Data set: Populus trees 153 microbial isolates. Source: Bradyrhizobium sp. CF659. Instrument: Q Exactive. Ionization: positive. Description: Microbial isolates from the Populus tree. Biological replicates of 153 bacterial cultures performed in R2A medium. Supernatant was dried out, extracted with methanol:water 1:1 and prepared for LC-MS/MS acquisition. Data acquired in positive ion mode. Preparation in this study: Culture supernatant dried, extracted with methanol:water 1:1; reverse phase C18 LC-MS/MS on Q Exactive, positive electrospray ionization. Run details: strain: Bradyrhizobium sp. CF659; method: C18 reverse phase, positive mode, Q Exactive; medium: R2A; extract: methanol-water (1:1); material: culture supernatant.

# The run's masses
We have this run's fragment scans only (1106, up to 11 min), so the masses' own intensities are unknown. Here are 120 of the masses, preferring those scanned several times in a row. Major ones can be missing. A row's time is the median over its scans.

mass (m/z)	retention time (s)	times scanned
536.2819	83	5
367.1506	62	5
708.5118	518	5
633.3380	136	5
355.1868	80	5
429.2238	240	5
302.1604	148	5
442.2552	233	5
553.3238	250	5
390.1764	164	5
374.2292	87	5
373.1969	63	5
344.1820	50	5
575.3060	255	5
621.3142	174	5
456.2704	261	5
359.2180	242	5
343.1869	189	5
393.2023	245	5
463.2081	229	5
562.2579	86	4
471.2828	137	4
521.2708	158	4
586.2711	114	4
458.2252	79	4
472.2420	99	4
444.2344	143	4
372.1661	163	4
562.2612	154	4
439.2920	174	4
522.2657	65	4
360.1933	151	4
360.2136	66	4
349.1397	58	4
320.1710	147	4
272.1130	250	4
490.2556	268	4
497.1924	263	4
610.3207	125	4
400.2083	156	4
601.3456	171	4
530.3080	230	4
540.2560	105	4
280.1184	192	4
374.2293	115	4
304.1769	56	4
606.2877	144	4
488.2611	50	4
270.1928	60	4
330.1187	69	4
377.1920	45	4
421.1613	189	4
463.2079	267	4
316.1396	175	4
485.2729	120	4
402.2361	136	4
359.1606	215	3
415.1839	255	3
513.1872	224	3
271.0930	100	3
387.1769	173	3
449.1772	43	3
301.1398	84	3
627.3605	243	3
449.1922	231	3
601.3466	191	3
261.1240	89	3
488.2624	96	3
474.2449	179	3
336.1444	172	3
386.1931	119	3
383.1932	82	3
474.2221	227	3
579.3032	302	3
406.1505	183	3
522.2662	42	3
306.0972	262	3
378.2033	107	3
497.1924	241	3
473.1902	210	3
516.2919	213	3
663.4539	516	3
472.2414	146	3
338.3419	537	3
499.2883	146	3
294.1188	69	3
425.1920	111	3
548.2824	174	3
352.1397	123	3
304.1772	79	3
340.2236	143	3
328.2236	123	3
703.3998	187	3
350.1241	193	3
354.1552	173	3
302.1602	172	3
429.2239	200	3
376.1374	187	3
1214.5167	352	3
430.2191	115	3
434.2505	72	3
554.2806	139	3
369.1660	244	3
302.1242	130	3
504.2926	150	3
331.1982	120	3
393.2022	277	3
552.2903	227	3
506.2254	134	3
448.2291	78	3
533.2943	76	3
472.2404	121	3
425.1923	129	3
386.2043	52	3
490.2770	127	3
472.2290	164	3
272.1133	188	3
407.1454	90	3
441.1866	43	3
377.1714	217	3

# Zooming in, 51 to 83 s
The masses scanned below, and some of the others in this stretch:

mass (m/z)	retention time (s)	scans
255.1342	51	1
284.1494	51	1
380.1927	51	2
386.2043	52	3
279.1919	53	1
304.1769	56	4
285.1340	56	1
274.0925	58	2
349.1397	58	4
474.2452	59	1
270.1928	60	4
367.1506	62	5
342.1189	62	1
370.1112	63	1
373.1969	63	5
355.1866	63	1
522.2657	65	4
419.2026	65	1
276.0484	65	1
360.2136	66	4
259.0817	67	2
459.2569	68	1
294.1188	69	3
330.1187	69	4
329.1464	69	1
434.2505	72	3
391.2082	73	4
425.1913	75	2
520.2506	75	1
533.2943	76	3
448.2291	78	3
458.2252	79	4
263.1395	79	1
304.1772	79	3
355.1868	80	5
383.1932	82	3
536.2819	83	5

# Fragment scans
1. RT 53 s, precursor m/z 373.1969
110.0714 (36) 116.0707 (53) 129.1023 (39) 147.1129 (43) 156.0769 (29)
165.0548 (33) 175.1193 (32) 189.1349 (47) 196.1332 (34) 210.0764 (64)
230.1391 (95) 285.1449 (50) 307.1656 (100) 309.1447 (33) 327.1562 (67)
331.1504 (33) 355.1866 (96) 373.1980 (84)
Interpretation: Tentative composition C17H29N2O7+.
Fragment ions:
  116.0707 C5H10NO2+
  147.1129 C6H15N2O2+
  165.0548 C9H9O3+
  196.1332 C11H18NO2+
  210.0764 C10H12NO4+
  230.1391 C11H20NO4+
  285.1449 C13H21N2O5+
  307.1656 C16H23N2O4+
  309.1447 C15H21N2O5+
  327.1562 C15H23N2O6+
  331.1504 C14H23N2O7+
  355.1866 C17H27N2O6+
  373.1980 C17H29N2O7+ (precursor)

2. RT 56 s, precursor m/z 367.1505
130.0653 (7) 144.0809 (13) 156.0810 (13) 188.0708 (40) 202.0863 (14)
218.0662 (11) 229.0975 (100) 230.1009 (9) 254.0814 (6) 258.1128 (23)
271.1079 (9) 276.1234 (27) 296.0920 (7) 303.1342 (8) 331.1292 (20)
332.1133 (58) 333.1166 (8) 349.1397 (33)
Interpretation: [M+H]+ of C17H22N2O7; probably 1-beta-D-Glucopyranosyl-L-tryptophan, NC(Cc1cn(C2OC(CO)C(O)C(O)C2O)c2ccccc12)C(=O)O or a near isomer.
Fragment ions:
  130.0653 C9H8N+
  144.0809 C10H10N+
  156.0810 C11H10N+
  188.0708 C11H10NO2+
  202.0863 C12H12NO2+
  218.0662 C8H12NO6+
  229.0975 C13H13N2O2+
  254.0814 C15H12NO3+
  258.1128 C15H16NO3+
  271.1079 C15H15N2O3+
  276.1234 C15H18NO4+
  296.0920 C17H14NO4+
  303.1342 C16H19N2O4+
  331.1292 C17H19N2O5+
  332.1133 C17H18NO6+
  349.1397 C17H21N2O6+

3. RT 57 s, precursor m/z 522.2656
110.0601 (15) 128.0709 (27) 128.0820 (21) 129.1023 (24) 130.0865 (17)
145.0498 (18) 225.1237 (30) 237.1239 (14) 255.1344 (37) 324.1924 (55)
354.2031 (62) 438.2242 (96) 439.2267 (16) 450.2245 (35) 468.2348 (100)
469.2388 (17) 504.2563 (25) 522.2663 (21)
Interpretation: Precursor loses H2O to 504.2563, 3 H2O to 468.2348. Ranked ion formulas (unconfirmed): C22H40N3O11+ 0.52. Top candidate: [M+H]+ of C22H39N3O11. Under C22H40N3O11+: assigned ions: 504.2563 C22H38N3O10+, 468.2348 C22H34N3O8+, 450.2245 C22H32N3O7+, 438.2242 C21H32N3O7+, 354.2031 C17H28N3O5+, 324.1924 C16H26N3O4+, 255.1344 C12H19N2O4+, 237.1239 C12H17N2O3+, 225.1237 C11H17N2O3+, 145.0498 C6H9O4+, 130.0865 C6H12NO2+, 128.0820 C5H10N3O+, 128.0709 C6H10NO2+, 110.0601 C6H8NO+.

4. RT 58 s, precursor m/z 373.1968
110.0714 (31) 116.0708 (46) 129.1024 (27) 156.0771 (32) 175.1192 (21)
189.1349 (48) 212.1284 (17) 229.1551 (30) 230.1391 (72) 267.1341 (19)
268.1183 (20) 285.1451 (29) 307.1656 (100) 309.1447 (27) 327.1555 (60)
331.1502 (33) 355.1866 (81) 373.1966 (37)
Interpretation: Tentative composition C17H29N2O7+.
Fragment ions:
  116.0708 C5H10NO2+
  212.1284 C11H18NO3+
  229.1551 C11H21N2O3+
  230.1391 C11H20NO4+
  267.1341 C13H19N2O4+
  268.1183 C13H18NO5+
  285.1451 C13H21N2O5+
  307.1656 C16H23N2O4+
  309.1447 C15H21N2O5+
  327.1555 C15H23N2O6+
  331.1502 C14H23N2O7+
  355.1866 C17H27N2O6+
  373.1966 C17H29N2O7+ (precursor)

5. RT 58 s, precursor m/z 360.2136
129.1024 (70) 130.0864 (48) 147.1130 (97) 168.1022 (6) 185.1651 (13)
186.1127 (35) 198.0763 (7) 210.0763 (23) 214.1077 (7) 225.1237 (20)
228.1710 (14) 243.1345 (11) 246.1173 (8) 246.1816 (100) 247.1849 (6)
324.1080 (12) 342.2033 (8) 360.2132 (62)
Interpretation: C16H30N3O6+; most likely C16H29N3O6 as [M+H]+. No structure assigned.
Fragment ions:
  130.0864 C6H12NO2+
  147.1130 C6H15N2O2+
  168.1022 C9H14NO2+
  185.1651 C10H21N2O+
  186.1127 C9H16NO3+
  198.0763 C9H12NO4+
  214.1077 C10H16NO4+
  225.1237 C11H17N2O3+
  228.1710 C11H22N3O2+
  243.1345 C11H19N2O4+
  246.1816 C11H24N3O3+
  342.2033 C16H28N3O5+
  360.2132 C16H30N3O6+ (precursor)

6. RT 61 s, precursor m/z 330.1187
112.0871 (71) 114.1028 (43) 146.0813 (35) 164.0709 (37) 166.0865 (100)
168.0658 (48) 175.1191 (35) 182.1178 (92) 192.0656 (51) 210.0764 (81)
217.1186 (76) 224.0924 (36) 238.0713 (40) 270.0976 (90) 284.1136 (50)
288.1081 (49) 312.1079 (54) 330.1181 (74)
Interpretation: Tentative composition C14H20NO8+.
Fragment ions:
  146.0813 C6H12NO3+
  164.0709 C9H10NO2+
  166.0865 C9H12NO2+
  168.0658 C8H10NO3+
  182.1178 C10H16NO2+
  192.0656 C10H10NO3+
  210.0764 C10H12NO4+
  224.0924 C11H14NO4+
  238.0713 C11H12NO5+
  270.0976 C12H16NO6+
  284.1136 C13H18NO6+
  288.1081 C12H18NO7+
  312.1079 C14H18NO7+
  330.1181 C14H20NO8+ (precursor)

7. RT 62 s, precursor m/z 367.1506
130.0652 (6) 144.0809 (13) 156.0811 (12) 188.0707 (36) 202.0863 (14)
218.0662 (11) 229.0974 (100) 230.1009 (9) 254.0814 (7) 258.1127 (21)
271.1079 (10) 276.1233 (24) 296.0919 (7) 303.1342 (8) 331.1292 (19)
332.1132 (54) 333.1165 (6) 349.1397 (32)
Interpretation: [M+H]+ of C17H22N2O7; probably 1-beta-D-Glucopyranosyl-L-tryptophan, NC(Cc1cn(C2OC(CO)C(O)C(O)C2O)c2ccccc12)C(=O)O or a near isomer.
Fragment ions:
  130.0652 C9H8N+
  144.0809 C10H10N+
  156.0811 C11H10N+
  188.0707 C11H10NO2+
  202.0863 C12H12NO2+
  218.0662 C8H12NO6+
  229.0974 C13H13N2O2+
  254.0814 C15H12NO3+
  258.1127 C15H16NO3+
  271.1079 C15H15N2O3+
  276.1233 C15H18NO4+
  296.0919 C17H14NO4+
  303.1342 C16H19N2O4+
  331.1292 C17H19N2O5+
  332.1132 C17H18NO6+
  349.1397 C17H21N2O6+

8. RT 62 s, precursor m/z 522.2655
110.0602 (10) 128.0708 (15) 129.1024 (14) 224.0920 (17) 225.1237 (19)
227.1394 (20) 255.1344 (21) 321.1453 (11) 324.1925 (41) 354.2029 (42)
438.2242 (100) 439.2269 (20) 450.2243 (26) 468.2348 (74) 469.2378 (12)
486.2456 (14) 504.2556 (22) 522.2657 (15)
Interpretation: Precursor loses H2O to 504.2556, 2 H2O to 486.2456, 3 H2O to 468.2348. Fragments with one fitting formula: 128.0708 C6H10NO2+, 110.0602 C6H8NO+.

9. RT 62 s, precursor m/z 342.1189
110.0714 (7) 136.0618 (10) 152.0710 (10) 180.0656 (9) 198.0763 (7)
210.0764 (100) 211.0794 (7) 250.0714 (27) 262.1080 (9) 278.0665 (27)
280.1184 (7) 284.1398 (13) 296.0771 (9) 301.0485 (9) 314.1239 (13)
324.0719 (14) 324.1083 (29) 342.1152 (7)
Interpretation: Tentative composition C15H20NO8+.
Fragment ions:
  152.0710 C8H10NO2+
  180.0656 C9H10NO3+
  198.0763 C9H12NO4+
  210.0764 C10H12NO4+
  250.0714 C12H12NO5+
  262.1080 C14H16NO4+
  278.0665 C13H12NO6+
  280.1184 C14H18NO5+
  296.0771 C13H14NO7+
  314.1239 C14H20NO7+
  324.1083 C15H18NO7+
  342.1152 C15H20NO8+ (precursor)

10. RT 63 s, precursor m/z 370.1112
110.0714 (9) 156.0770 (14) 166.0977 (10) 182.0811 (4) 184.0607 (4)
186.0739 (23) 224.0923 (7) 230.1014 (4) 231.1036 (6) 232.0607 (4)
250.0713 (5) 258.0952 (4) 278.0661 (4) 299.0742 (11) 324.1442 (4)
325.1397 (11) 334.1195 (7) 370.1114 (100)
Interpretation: The ion is C14H21NNaO9+. Another ion of the same compound would help confirm this.

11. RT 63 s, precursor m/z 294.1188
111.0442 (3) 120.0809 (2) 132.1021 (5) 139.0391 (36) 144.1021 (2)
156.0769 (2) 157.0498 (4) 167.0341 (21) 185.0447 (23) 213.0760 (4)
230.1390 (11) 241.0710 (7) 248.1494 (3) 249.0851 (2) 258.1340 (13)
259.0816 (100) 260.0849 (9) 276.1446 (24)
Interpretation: C11H20NO8+; most likely C11H16O8 as [M+NH4]+. No structure assigned.
Fragment ions:
  139.0391 C7H7O3+
  157.0498 C7H9O4+
  167.0341 C8H7O4+
  185.0447 C8H9O5+
  213.0760 C10H13O5+
  241.0710 C11H13O6+
  259.0816 C11H15O7+

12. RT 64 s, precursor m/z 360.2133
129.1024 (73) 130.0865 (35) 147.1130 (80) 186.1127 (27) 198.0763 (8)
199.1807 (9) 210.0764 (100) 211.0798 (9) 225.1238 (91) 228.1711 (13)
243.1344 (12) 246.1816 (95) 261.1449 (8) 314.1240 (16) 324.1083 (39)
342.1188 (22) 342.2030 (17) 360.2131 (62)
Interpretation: C16H30N3O6+; most likely C16H29N3O6 as [M+H]+. No structure assigned.
Fragment ions:
  130.0865 C6H12NO2+
  147.1130 C6H15N2O2+
  186.1127 C9H16NO3+
  198.0763 C9H12NO4+
  199.1807 C11H23N2O+
  225.1238 C11H17N2O3+
  228.1711 C11H22N3O2+
  243.1344 C11H19N2O4+
  246.1816 C11H24N3O3+
  261.1449 C11H21N2O5+
  342.2030 C16H28N3O5+
  360.2131 C16H30N3O6+ (precursor)

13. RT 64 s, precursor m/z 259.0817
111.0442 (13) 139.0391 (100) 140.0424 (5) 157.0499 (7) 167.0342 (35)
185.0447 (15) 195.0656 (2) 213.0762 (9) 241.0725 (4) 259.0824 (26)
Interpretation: Comes out with scan 11, and the two masses fit one molecule, C11H16O8, as [M+NH4]+ there and [M+H-H2O]+ here. The ion is then C11H15O7+.
Fragment ions:
  111.0442 C6H7O2+
  139.0391 C7H7O3+
  157.0499 C7H9O4+
  167.0342 C8H7O4+
  185.0447 C8H9O5+
  213.0762 C10H13O5+
  259.0824 C11H15O7+ (precursor)

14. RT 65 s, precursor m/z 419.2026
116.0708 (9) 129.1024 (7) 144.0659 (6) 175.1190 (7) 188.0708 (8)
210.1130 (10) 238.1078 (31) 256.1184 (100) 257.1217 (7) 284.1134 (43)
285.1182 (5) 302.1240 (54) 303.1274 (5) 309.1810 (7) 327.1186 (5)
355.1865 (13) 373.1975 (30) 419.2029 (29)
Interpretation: Precursor loses CH2O2 to 373.1975, CH2O2 + H2O to 355.1865. Fragments with one fitting formula: 144.0659 C6H10NO3+, 116.0708 C5H10NO2+.

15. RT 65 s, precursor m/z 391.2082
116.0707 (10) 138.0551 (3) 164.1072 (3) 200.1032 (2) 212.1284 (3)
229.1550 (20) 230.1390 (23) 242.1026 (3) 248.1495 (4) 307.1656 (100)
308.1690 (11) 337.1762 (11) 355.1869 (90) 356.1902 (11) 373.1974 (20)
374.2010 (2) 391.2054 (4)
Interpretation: C17H31N2O8+; most likely C17H30N2O8 as [M+H]+. No structure assigned.
Fragment ions:
  116.0707 C5H10NO2+
  229.1550 C11H21N2O3+
  230.1390 C11H20NO4+
  307.1656 C16H23N2O4+
  337.1762 C17H25N2O5+
  355.1869 C17H27N2O6+
  373.1974 C17H29N2O7+
  391.2054 C17H31N2O8+ (precursor)
Chance of each structure for C17H30N2O8 [M+H]+:
  CC(C)CC(NCC(=O)C(O)C(O)C(O)CO)C(=O)N1CCCC1C(=O)O (in silico) 15%
  something else 85%

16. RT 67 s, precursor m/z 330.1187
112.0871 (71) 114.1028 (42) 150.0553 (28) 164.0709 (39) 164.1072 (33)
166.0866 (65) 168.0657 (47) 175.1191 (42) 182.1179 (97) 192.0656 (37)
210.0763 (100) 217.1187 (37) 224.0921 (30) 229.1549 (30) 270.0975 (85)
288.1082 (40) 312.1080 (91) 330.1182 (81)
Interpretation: The ion is C14H20NO8+.
Fragment ions:
  150.0553 C8H8NO2+
  164.0709 C9H10NO2+
  164.1072 C10H14NO+
  166.0866 C9H12NO2+
  168.0657 C8H10NO3+
  182.1179 C10H16NO2+
  192.0656 C10H10NO3+
  210.0763 C10H12NO4+
  224.0921 C11H14NO4+
  270.0975 C12H16NO6+
  288.1082 C12H18NO7+
  312.1080 C14H18NO7+
  330.1182 C14H20NO8+ (precursor)

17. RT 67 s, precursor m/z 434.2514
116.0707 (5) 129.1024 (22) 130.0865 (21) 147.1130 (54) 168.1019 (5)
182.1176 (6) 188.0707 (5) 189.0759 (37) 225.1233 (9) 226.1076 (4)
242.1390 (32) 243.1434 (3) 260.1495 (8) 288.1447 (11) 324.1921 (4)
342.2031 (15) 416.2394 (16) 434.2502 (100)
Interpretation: C19H36N3O8+; most likely C19H35N3O8 as [M+H]+. No structure assigned.
Fragment ions:
  116.0707 C5H10NO2+
  130.0865 C6H12NO2+
  147.1130 C6H15N2O2+
  168.1019 C9H14NO2+
  182.1176 C10H16NO2+
  188.0707 C11H10NO2+
  189.0759 C8H13O5+
  225.1233 C11H17N2O3+
  226.1076 C11H16NO4+
  242.1390 C12H20NO4+
  260.1495 C12H22NO5+
  288.1447 C13H22NO6+
  324.1921 C16H26N3O4+
  342.2031 C16H28N3O5+
  416.2394 C19H34N3O7+
  434.2502 C19H36N3O8+ (precursor)

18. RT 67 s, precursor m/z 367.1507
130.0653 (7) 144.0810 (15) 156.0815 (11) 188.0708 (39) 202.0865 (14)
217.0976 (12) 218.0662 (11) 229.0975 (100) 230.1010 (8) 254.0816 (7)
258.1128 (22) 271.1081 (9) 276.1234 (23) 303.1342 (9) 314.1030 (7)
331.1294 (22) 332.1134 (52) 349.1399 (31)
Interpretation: [M+H]+ of C17H22N2O7; probably 1-beta-D-Glucopyranosyl-L-tryptophan, NC(Cc1cn(C2OC(CO)C(O)C(O)C2O)c2ccccc12)C(=O)O or a near isomer.
Fragment ions:
  130.0653 C9H8N+
  144.0810 C10H10N+
  156.0815 C11H10N+
  188.0708 C11H10NO2+
  202.0865 C12H12NO2+
  217.0976 C12H13N2O2+
  218.0662 C8H12NO6+
  229.0975 C13H13N2O2+
  254.0816 C15H12NO3+
  258.1128 C15H16NO3+
  271.1081 C15H15N2O3+
  276.1234 C15H18NO4+
  303.1342 C16H19N2O4+
  314.1030 C17H16NO5+
  331.1294 C17H19N2O5+
  332.1134 C17H18NO6+
  349.1399 C17H21N2O6+

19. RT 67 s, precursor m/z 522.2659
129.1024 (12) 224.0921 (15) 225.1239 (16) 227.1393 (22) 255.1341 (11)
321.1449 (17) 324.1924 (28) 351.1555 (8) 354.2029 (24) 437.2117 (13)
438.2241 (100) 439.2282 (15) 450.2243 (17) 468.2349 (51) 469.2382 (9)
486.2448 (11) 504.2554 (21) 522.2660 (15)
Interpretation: Precursor loses H2O to 504.2554, 2 H2O to 486.2448, 3 H2O to 468.2349.

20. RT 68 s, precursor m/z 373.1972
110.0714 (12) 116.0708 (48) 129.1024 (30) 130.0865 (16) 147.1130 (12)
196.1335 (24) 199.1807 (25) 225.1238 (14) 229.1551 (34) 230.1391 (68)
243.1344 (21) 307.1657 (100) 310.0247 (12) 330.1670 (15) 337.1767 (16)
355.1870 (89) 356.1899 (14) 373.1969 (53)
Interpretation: The ion is C17H29N2O7+.
Fragment ions:
  116.0708 C5H10NO2+
  130.0865 C6H12NO2+
  147.1130 C6H15N2O2+
  196.1335 C11H18NO2+
  199.1807 C11H23N2O+
  225.1238 C11H17N2O3+
  229.1551 C11H21N2O3+
  230.1391 C11H20NO4+
  243.1344 C11H19N2O4+
  307.1657 C16H23N2O4+
  330.1670 C16H26O7+•
  337.1767 C17H25N2O5+
  355.1870 C17H27N2O6+
  373.1969 C17H29N2O7+ (precursor)

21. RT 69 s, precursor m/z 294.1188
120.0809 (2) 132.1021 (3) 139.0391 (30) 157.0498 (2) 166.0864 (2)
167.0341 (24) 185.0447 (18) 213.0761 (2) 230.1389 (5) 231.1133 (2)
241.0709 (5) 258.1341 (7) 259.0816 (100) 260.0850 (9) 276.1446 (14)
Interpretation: C11H20NO8+; most likely C11H16O8 as [M+NH4]+. No structure assigned.
Fragment ions:
  139.0391 C7H7O3+
  167.0341 C8H7O4+
  185.0447 C8H9O5+
  241.0709 C11H13O6+
  259.0816 C11H15O7+

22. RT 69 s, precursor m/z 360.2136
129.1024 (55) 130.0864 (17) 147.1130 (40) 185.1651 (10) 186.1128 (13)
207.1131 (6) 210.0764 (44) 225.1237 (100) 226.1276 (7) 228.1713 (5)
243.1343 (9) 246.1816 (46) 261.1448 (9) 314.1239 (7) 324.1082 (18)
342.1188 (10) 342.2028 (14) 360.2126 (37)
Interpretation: C16H30N3O6+; most likely C16H29N3O6 as [M+H]+. No structure assigned.
Fragment ions:
  130.0864 C6H12NO2+
  147.1130 C6H15N2O2+
  185.1651 C10H21N2O+
  186.1128 C9H16NO3+
  225.1237 C11H17N2O3+
  228.1713 C11H22N3O2+
  243.1343 C11H19N2O4+
  246.1816 C11H24N3O3+
  261.1448 C11H21N2O5+
  342.2028 C16H28N3O5+
  360.2126 C16H30N3O6+ (precursor)

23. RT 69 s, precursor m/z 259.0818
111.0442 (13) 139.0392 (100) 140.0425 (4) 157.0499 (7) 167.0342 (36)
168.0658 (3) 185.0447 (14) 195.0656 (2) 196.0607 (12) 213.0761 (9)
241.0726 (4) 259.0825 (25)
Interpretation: Comes out with scan 11, and together they fit one molecule, C11H16O8, as [M+NH4]+ there and [M+H-H2O]+ here. That would make the ion C11H15O7+.
Fragment ions:
  111.0442 C6H7O2+
  139.0392 C7H7O3+
  157.0499 C7H9O4+
  167.0342 C8H7O4+
  185.0447 C8H9O5+
  213.0761 C10H13O5+
  259.0825 C11H15O7+ (precursor)

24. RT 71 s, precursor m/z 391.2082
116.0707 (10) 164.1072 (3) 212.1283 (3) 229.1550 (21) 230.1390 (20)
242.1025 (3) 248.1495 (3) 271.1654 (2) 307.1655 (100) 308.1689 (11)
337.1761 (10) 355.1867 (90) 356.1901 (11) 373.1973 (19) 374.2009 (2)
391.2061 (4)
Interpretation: C17H31N2O8+; most likely C17H30N2O8 as [M+H]+. No structure assigned.
Fragment ions:
  116.0707 C5H10NO2+
  229.1550 C11H21N2O3+
  230.1390 C11H20NO4+
  307.1655 C16H23N2O4+
  337.1761 C17H25N2O5+
  355.1867 C17H27N2O6+
  373.1973 C17H29N2O7+
  391.2061 C17H31N2O8+ (precursor)
Chance of each structure for C17H30N2O8 [M+H]+:
  CC(C)CC(NCC(=O)C(O)C(O)C(O)CO)C(=O)N1CCCC1C(=O)O (in silico) 15%
  something else 85%

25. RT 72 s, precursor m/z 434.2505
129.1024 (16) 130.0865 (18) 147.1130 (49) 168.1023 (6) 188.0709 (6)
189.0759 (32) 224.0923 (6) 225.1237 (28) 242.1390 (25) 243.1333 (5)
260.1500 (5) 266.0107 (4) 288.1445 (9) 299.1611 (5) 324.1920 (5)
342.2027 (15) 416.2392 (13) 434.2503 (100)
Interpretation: C19H36N3O8+; most likely C19H35N3O8 as [M+H]+. No structure assigned.
Fragment ions:
  130.0865 C6H12NO2+
  147.1130 C6H15N2O2+
  168.1023 C9H14NO2+
  188.0709 C11H10NO2+
  189.0759 C8H13O5+
  224.0923 C11H14NO4+
  225.1237 C11H17N2O3+
  242.1390 C12H20NO4+
  243.1333 C11H19N2O4+
  260.1500 C12H22NO5+
  288.1445 C13H22NO6+
  299.1611 C14H23N2O5+
  324.1920 C16H26N3O4+
  342.2027 C16H28N3O5+
  416.2392 C19H34N3O7+
  434.2503 C19H36N3O8+ (precursor)

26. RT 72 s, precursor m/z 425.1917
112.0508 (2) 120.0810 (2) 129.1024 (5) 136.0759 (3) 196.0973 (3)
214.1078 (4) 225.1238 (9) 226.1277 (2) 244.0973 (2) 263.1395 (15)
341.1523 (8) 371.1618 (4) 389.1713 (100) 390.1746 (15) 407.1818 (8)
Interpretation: C20H29N2O8+; most likely C20H28N2O8 as [M+H]+. No structure assigned.
Fragment ions:
  214.1078 C10H16NO4+
  225.1238 C11H17N2O3+
  263.1395 C14H19N2O3+
  371.1618 C20H23N2O5+
  389.1713 C20H25N2O6+
  407.1818 C20H27N2O7+
Chance of each structure for C20H28N2O8 [M+H]+:
  O=C(O)C(Cc1ccccc1)NC(=O)C1CCCN1CC(=O)C(O)C(O)C(O)CO (in silico) 7%
  O=C(O)C(Cc1ccccc1)NC(=O)C1CCCN1CC1(O)OC(CO)C(O)C1O (in silico) 6%
  something else 87%

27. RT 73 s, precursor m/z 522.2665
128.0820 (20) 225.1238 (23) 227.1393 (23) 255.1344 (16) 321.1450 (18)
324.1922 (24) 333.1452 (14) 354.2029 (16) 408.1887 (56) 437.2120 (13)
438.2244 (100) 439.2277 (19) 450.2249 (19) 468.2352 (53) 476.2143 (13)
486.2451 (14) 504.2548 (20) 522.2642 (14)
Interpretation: Precursor loses H2O to 504.2548, 2 H2O to 486.2451, 3 H2O to 468.2352. Fragments with one fitting formula: 128.0820 C5H10N3O+.

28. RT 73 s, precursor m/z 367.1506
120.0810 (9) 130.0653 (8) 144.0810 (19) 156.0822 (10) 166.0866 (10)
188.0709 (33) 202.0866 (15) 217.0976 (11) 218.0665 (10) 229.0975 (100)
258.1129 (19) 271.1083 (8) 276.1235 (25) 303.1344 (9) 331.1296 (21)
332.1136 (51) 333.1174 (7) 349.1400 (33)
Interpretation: [M+H]+ of C17H22N2O7; probably 1-beta-D-Glucopyranosyl-L-tryptophan, NC(Cc1cn(C2OC(CO)C(O)C(O)C2O)c2ccccc12)C(=O)O or a near isomer.
Fragment ions:
  120.0810 C8H10N+
  130.0653 C9H8N+
  144.0810 C10H10N+
  166.0866 C9H12NO2+
  188.0709 C11H10NO2+
  202.0866 C12H12NO2+
  217.0976 C12H13N2O2+
  218.0665 C8H12NO6+
  229.0975 C13H13N2O2+
  258.1129 C15H16NO3+
  271.1083 C15H15N2O3+
  276.1235 C15H18NO4+
  303.1344 C16H19N2O4+
  331.1296 C17H19N2O5+
  332.1136 C17H18NO6+
  349.1400 C17H21N2O6+

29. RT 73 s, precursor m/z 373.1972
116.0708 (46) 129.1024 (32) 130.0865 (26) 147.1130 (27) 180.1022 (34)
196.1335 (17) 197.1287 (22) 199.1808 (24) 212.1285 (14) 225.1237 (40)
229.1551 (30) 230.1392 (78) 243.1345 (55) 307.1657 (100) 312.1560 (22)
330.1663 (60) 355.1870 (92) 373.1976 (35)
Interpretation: The ion is C17H29N2O7+.
Fragment ions:
  116.0708 C5H10NO2+
  130.0865 C6H12NO2+
  147.1130 C6H15N2O2+
  180.1022 C10H14NO2+
  196.1335 C11H18NO2+
  197.1287 C10H17N2O2+
  199.1808 C11H23N2O+
  212.1285 C11H18NO3+
  225.1237 C11H17N2O3+
  229.1551 C11H21N2O3+
  230.1392 C11H20NO4+
  243.1345 C11H19N2O4+
  307.1657 C16H23N2O4+
  312.1560 C16H24O6+•
  330.1663 C16H26O7+•
  355.1870 C17H27N2O6+
  373.1976 C17H29N2O7+ (precursor)

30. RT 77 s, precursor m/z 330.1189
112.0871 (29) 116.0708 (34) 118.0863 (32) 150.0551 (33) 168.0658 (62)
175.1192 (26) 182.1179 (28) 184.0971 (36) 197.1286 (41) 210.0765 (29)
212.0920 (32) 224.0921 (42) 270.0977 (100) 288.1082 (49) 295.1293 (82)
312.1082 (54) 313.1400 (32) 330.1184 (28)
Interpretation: C14H20NO8+; most likely C14H19NO8 as [M+H]+. No structure assigned.
Fragment ions:
  116.0708 C5H10NO2+
  118.0863 C5H12NO2+
  150.0551 C8H8NO2+
  168.0658 C8H10NO3+
  182.1179 C10H16NO2+
  184.0971 C9H14NO3+
  210.0765 C10H12NO4+
  212.0920 C10H14NO4+
  224.0921 C11H14NO4+
  270.0977 C12H16NO6+
  288.1082 C12H18NO7+
  312.1082 C14H18NO7+
  330.1184 C14H20NO8+ (precursor)
Chance of each structure for C14H19NO8 [M+H]+:
  CC(=O)OCC1OC2OC(C)=NC2C(OC(C)=O)C1OC(C)=O 20%
  Lithospermoside, N#CC=C1C=CC(O)C(O)C1OC1OC(CO)C(O)C(O)C1O 8%
  CC(=O)NC12CC(O)C3OC(OC3C1OC(C)=O)C2OC(C)=O 4%
  something else 68%

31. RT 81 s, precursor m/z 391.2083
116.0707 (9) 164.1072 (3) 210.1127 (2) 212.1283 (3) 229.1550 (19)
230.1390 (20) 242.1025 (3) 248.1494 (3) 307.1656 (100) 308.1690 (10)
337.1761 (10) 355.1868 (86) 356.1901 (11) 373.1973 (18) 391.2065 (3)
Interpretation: Tentative composition C17H31N2O8+.
Fragment ions:
  116.0707 C5H10NO2+
  229.1550 C11H21N2O3+
  230.1390 C11H20NO4+
  307.1656 C16H23N2O4+
  337.1761 C17H25N2O5+
  355.1868 C17H27N2O6+
  373.1973 C17H29N2O7+
  391.2065 C17H31N2O8+ (precursor)

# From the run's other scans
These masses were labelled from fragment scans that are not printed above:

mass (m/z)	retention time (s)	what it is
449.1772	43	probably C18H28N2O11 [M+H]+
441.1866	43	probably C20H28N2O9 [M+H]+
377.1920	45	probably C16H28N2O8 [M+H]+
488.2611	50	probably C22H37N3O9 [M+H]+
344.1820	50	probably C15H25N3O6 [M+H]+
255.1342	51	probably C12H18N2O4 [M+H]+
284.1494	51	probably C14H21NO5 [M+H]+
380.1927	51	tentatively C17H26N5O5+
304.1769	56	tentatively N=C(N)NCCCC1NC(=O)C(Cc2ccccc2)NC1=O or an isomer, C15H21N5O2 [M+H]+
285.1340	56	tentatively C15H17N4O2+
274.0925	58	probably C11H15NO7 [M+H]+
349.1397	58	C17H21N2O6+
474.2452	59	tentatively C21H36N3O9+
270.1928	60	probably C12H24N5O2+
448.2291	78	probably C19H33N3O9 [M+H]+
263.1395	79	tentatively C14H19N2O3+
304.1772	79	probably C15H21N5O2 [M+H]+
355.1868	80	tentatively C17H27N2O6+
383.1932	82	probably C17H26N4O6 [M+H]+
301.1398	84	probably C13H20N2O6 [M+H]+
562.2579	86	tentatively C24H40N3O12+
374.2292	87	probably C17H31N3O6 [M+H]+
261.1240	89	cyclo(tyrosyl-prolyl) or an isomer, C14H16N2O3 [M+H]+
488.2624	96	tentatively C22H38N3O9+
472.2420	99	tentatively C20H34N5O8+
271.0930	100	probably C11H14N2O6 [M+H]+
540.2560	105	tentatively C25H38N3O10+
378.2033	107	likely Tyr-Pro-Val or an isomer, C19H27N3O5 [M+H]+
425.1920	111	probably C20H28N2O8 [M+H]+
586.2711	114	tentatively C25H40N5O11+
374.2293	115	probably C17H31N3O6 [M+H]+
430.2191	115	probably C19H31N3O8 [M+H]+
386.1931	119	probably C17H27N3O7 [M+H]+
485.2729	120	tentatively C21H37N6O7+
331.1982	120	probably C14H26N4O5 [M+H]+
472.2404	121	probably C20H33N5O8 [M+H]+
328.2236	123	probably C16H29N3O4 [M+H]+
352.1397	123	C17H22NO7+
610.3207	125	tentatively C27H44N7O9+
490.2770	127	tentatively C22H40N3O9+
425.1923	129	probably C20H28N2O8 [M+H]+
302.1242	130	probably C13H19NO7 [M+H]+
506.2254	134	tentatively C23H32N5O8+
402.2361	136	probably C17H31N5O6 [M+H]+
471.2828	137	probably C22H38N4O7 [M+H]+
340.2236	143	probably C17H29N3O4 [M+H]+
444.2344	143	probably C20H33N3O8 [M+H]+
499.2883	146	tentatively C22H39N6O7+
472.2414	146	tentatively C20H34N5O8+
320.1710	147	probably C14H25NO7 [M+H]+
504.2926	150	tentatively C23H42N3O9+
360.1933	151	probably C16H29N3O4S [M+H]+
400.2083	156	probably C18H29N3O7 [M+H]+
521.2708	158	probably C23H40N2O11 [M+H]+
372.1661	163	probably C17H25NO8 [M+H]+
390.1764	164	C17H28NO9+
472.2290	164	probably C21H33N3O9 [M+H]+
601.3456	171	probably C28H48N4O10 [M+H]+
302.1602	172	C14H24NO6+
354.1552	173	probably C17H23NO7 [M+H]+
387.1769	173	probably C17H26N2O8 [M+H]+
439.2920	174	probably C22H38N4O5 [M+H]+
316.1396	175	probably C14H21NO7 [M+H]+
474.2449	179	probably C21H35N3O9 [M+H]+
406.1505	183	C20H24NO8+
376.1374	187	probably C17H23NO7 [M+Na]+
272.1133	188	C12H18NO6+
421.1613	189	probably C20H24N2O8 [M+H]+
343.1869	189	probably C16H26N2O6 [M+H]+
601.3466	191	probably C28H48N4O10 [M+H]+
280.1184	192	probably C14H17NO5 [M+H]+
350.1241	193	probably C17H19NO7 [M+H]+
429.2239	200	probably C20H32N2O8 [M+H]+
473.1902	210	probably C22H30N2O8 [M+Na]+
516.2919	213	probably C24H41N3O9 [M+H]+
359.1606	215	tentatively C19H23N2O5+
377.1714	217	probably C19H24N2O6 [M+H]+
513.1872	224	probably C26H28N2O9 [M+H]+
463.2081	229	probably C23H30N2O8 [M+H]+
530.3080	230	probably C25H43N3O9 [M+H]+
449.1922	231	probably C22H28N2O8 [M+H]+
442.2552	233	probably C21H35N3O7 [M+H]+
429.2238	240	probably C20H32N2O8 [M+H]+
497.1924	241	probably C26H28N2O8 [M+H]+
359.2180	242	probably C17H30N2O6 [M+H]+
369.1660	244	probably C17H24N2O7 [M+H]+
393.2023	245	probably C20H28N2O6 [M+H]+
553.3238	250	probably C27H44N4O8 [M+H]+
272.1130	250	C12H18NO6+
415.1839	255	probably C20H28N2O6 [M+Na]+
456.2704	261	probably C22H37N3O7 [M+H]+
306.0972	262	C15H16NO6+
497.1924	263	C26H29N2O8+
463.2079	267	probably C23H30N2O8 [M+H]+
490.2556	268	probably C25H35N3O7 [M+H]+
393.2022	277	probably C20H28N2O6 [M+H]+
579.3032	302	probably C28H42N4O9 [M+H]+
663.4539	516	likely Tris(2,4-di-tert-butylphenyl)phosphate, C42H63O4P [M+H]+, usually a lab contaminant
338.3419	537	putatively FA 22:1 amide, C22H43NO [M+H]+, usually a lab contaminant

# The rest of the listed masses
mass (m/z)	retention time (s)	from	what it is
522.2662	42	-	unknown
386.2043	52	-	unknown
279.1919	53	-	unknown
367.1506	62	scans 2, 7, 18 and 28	likely 1-beta-D-Glucopyranosyl-L-tryptophan or an isomer, C17H22N2O7 [M+H]+
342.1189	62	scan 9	tentatively C15H20NO8+
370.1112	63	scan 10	probably C14H21NNaO9+
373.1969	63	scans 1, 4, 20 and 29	tentatively C17H29N2O7+
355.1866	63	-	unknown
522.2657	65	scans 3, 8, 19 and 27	unknown
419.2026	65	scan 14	unknown
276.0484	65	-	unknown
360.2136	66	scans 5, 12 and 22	probably C16H29N3O6 [M+H]+
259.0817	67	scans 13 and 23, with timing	probably [M+H-H2O]+ of the molecule that gives 294.1188 (C11H16O8)
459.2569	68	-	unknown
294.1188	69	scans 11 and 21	probably C11H16O8 [M+NH4]+
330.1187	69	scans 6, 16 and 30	probably C14H19NO8 [M+H]+
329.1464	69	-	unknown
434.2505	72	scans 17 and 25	probably C19H35N3O8 [M+H]+
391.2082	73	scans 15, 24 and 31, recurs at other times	probably C17H30N2O8 [M+H]+ (perhaps background, or a peak's tail)
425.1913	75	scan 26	probably C20H28N2O8 [M+H]+
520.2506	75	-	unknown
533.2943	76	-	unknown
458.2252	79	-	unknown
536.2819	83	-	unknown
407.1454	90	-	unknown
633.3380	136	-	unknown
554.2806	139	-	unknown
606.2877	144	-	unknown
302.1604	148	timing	probably [M+H-H2O]+ of the molecule that gives 320.1710 (C14H25NO7)
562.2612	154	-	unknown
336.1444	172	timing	probably [M+H-H2O]+ of the molecule that gives 354.1552 (C17H23NO7)
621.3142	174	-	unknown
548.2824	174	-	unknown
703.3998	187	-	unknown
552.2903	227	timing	probably [M+Na]+ of the molecule that gives 530.3080 (C25H43N3O9)
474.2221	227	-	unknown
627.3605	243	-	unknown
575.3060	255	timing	probably [M+Na]+ of the molecule that gives 553.3238 (C27H44N4O8)
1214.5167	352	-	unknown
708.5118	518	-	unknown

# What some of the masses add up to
- At 69 s, 2 masses probably come from one molecule, C11H16O8: 294.1188 [M+NH4]+ and 259.0817 [M+H-H2O]+.
- At 147 s, 2 masses probably come from one molecule, C14H25NO7: 320.1710 [M+H]+ and 302.1604 [M+H-H2O]+.
- At 173 s, 2 masses probably come from one molecule, C17H23NO7: 354.1552 [M+H]+ and 336.1444 [M+H-H2O]+.
- At 230 s, 2 masses probably come from one molecule, C25H43N3O9: 530.3080 [M+H]+ and 552.2903 [M+Na]+.
- At 250 s, 2 masses probably come from one molecule, C27H44N4O8: 553.3238 [M+H]+ and 575.3060 [M+Na]+.